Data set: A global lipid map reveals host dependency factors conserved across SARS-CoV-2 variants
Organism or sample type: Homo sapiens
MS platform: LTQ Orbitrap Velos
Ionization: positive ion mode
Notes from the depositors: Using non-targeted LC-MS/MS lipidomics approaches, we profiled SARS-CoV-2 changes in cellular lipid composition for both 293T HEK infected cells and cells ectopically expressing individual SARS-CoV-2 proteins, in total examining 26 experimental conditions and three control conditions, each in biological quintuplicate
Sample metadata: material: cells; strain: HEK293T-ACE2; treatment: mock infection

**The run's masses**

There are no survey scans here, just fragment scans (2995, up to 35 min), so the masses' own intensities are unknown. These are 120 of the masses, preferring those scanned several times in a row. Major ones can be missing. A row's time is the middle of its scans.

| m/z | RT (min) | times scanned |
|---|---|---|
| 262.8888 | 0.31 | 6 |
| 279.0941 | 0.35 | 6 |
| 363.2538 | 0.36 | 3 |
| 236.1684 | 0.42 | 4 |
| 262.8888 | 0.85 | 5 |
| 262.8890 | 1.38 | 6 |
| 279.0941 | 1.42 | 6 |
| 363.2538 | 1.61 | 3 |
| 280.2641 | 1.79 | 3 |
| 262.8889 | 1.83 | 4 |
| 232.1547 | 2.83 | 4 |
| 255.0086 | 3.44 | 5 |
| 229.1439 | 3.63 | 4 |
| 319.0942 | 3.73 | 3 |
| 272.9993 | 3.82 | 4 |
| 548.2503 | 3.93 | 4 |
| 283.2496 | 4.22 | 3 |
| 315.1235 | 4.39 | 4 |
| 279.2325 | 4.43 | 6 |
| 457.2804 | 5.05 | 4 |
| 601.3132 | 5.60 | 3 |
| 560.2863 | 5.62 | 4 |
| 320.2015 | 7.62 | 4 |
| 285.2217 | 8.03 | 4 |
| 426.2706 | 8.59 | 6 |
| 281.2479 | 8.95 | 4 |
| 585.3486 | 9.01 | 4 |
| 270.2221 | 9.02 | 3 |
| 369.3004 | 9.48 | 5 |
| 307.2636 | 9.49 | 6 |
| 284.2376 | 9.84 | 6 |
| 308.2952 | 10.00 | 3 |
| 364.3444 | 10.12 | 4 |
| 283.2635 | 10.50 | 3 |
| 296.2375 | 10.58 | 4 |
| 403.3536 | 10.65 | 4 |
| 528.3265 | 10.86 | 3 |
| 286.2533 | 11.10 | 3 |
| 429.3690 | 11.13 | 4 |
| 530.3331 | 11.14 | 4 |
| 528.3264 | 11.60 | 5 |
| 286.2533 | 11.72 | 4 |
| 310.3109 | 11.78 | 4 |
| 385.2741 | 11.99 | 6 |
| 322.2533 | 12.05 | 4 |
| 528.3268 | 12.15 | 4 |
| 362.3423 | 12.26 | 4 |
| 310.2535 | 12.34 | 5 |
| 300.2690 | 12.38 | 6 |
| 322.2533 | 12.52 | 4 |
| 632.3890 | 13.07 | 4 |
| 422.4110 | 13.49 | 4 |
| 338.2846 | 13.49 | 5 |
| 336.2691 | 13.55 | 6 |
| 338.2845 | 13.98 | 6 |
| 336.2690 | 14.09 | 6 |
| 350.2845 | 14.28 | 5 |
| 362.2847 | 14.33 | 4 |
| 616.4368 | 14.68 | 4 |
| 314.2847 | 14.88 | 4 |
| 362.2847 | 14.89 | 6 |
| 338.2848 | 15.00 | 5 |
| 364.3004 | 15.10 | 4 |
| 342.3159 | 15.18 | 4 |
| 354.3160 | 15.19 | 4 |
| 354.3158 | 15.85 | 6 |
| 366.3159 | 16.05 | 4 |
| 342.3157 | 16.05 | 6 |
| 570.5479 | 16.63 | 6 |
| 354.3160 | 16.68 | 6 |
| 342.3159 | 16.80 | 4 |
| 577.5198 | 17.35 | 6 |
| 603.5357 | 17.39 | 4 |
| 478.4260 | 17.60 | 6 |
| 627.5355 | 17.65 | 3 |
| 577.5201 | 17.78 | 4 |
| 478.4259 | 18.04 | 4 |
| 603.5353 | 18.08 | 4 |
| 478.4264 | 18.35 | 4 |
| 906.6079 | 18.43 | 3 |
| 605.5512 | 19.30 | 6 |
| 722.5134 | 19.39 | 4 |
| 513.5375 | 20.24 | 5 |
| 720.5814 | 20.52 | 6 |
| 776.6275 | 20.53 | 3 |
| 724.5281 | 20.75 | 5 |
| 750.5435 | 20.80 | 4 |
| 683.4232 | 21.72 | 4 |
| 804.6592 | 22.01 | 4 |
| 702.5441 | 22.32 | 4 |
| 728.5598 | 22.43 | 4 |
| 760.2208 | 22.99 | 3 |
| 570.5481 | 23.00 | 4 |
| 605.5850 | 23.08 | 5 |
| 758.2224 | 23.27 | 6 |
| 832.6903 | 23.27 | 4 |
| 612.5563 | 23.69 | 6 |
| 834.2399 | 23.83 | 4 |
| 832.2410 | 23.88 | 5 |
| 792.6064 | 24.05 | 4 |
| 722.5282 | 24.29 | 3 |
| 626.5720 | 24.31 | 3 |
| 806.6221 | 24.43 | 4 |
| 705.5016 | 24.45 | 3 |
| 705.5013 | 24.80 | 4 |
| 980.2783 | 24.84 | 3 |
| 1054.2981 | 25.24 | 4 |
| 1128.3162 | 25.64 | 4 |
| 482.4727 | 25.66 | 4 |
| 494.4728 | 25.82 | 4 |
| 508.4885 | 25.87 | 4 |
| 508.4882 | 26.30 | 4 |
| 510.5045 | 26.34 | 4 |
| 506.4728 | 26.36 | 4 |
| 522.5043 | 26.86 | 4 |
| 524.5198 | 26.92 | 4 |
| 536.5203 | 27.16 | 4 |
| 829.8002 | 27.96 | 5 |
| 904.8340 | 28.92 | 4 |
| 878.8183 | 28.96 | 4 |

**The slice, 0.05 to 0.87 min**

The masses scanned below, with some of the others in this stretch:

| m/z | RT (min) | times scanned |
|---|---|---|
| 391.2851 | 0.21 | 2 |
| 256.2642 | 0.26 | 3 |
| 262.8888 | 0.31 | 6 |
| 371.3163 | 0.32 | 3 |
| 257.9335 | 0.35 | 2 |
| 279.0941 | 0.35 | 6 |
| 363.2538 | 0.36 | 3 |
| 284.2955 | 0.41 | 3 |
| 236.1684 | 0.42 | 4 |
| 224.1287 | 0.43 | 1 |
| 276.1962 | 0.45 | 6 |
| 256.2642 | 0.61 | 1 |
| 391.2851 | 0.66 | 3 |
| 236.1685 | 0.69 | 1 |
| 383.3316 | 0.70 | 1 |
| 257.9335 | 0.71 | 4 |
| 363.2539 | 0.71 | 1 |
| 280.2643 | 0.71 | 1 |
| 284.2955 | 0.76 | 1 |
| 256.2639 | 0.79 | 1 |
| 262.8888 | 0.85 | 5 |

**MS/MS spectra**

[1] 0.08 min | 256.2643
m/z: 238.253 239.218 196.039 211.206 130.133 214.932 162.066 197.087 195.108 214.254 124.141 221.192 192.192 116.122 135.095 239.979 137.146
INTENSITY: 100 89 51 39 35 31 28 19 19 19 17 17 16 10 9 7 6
Losses from the precursor: H2O to 238.253, C2H2O to 214.254, C2H7N to 211.206. Formula: undetermined. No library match.

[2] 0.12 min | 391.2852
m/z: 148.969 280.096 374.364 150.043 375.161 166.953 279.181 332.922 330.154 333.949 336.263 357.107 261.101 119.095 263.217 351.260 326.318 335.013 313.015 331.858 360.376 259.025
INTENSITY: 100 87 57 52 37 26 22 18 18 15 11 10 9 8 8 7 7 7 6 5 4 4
Best ion formula, uncertain: C24H39O4+. A better scan would help confirm this. Much of the strong signal is not assigned to this ion.

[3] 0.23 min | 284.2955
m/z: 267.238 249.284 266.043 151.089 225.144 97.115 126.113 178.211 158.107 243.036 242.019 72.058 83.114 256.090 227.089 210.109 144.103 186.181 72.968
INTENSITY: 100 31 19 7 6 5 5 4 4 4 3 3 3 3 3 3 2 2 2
Best ion formula, uncertain: C18H38NO+. Much of the strong signal is not assigned to this ion.

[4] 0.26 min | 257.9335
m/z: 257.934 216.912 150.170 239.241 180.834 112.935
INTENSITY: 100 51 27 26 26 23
Likely inorganic or metal-containing ion.

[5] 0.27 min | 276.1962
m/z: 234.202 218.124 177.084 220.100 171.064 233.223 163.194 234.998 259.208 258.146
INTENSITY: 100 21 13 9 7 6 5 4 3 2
Best ion formula, uncertain: C17H26NO2+. A better scan would help confirm this. Much of the strong signal is not assigned to this ion.

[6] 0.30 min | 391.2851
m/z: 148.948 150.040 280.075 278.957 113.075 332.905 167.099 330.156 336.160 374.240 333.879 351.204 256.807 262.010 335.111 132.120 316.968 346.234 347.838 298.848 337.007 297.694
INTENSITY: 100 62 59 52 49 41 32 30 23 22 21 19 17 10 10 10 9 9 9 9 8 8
Best ion formula, uncertain: C24H39O4+. A better scan would help confirm this. Much of the strong signal is not assigned to this ion.

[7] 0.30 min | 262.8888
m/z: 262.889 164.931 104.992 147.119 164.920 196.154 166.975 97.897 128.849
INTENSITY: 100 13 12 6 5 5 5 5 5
Likely inorganic or metal-containing ion.

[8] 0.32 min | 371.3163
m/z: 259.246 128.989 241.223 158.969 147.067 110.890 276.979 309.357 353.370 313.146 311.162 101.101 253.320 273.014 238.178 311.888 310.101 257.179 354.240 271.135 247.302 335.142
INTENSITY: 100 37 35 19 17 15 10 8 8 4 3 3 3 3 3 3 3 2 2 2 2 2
Best ion formula, uncertain: C22H43O4+. A better scan would help confirm this. Much of the strong signal is not assigned to this ion.

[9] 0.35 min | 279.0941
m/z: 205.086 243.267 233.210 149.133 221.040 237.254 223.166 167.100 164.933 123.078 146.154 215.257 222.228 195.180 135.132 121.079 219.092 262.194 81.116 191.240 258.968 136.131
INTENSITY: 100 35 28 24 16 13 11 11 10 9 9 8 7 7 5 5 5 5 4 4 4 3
Formula: undetermined. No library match.

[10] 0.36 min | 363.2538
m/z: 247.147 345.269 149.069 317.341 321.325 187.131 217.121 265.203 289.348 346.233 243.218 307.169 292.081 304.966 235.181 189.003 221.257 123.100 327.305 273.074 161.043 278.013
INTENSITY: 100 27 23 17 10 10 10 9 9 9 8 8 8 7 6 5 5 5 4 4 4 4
Best ion formula, uncertain: C22H35O4+. A better scan would help confirm this.

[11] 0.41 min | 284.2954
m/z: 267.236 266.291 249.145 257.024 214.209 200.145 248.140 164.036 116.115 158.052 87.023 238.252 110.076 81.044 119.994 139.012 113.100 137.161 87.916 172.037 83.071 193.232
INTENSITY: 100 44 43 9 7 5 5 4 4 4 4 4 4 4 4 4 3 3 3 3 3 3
Best ion formula, uncertain: C18H38NO+. Much of the strong signal is not assigned to this ion.

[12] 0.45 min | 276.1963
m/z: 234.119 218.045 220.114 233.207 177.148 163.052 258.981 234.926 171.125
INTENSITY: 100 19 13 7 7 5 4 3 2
Best ion formula, uncertain: C17H26NO2+. Much of the strong signal is not assigned to this ion.

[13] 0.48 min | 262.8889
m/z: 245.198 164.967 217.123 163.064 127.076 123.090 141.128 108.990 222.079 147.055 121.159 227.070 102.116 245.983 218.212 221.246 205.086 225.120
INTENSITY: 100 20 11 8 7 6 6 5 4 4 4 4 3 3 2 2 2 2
Formula: undetermined. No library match.

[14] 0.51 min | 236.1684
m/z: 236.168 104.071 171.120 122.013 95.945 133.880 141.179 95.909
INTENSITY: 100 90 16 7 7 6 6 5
By mass alone: 104.071 C4H10NO2+. Candidate ion formulas, none certain: C11H26NO2S+ 0.40. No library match.

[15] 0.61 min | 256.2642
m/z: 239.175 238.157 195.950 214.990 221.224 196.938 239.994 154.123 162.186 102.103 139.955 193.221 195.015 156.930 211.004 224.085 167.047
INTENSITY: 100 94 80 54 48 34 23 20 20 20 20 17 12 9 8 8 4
Formula: undetermined. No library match.

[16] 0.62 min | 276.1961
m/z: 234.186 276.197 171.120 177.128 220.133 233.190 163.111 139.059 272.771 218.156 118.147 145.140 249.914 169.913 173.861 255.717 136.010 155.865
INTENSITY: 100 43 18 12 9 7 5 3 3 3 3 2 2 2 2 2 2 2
Best ion formula, uncertain: C17H26NO2+. A better scan would help confirm this.
Annotated peaks:
  177.128: C12H17O+
  220.133: C13H18NO2+
  233.190: C16H25O+
  234.186: C15H24NO+
  276.197: precursor

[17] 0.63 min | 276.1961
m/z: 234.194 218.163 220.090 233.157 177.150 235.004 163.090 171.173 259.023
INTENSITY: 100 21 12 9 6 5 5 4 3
Best ion formula, uncertain: C17H26NO2+. A better scan would help confirm this. Much of the strong signal is not assigned to this ion.

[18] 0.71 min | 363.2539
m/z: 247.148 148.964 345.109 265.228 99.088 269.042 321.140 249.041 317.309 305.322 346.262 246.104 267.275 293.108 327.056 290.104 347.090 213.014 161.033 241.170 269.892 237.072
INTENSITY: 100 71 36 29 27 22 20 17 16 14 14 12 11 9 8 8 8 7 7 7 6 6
Best ion formula, uncertain: C22H35O4+. A better scan would help confirm this. Much of the strong signal is not assigned to this ion.

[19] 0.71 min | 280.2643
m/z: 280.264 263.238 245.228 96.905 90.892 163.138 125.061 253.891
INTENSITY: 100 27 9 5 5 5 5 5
Composition C18H34NO+; not identified further.
Annotated peaks:
  245.228: C18H29+
  263.238: C18H31O+
  280.264: precursor

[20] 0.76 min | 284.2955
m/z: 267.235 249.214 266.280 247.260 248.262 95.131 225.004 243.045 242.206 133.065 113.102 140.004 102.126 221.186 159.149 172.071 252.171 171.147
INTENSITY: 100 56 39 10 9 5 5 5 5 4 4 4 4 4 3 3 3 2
Best ion formula, uncertain: C18H38NO+. Much of the strong signal is not assigned to this ion.

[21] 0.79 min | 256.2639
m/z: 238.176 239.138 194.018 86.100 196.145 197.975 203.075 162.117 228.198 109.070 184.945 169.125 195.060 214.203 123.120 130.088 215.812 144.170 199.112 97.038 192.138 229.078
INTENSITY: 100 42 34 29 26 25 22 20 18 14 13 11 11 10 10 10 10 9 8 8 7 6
Best ion formula, uncertain: C16H34NO+. Much of the strong signal is not assigned to this ion.

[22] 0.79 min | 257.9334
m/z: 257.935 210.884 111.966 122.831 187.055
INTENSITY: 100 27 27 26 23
Likely inorganic or metal-containing ion.

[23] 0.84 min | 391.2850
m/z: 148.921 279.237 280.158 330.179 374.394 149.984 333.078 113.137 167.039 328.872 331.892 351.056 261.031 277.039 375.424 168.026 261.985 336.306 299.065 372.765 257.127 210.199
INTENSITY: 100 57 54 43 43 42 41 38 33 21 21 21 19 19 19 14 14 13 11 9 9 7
Best ion formula, uncertain: C24H39O4+. Much of the strong signal is not assigned to this ion.

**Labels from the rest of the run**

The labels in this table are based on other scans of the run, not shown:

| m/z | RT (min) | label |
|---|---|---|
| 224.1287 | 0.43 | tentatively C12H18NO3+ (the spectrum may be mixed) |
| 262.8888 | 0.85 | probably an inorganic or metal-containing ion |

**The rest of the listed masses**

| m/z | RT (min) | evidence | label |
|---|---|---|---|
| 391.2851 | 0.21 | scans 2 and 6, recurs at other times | tentatively C24H39O4+ (the spectrum may be mixed) (perhaps background, or a peak's tail) |
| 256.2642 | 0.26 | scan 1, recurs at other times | unlabelled (perhaps background, or a peak's tail) |
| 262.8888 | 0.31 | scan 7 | probably an inorganic or metal-containing ion |
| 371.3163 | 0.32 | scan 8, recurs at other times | tentatively C22H43O4+ (the spectrum may be mixed) (perhaps background, or a peak's tail) |
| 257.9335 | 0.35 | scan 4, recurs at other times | probably an inorganic or metal-containing ion (perhaps background, or a peak's tail) |
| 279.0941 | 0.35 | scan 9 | unlabelled |
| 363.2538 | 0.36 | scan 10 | tentatively C22H35O4+ |
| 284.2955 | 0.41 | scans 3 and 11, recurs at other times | tentatively C18H38NO+ (the spectrum may be mixed) (perhaps background, or a peak's tail) |
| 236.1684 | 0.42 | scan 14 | unlabelled |
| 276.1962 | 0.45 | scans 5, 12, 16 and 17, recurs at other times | tentatively C17H26NO2+ (the spectrum may be mixed) (perhaps background, or a peak's tail) |
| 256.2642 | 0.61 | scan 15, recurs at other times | unlabelled (perhaps background, or a peak's tail) |
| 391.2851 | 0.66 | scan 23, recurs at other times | tentatively C24H39O4+ (the spectrum may be mixed) (perhaps background, or a peak's tail) |
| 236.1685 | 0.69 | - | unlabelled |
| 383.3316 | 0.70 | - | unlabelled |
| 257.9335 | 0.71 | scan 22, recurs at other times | probably an inorganic or metal-containing ion (perhaps background, or a peak's tail) |
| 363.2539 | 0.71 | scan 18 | tentatively C22H35O4+ (the spectrum may be mixed) |
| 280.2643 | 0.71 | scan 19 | C18H34NO+ |
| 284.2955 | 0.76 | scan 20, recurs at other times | tentatively C18H38NO+ (the spectrum may be mixed) (perhaps background, or a peak's tail) |
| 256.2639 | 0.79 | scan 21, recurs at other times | tentatively C16H34NO+ (the spectrum may be mixed) (perhaps background, or a peak's tail) |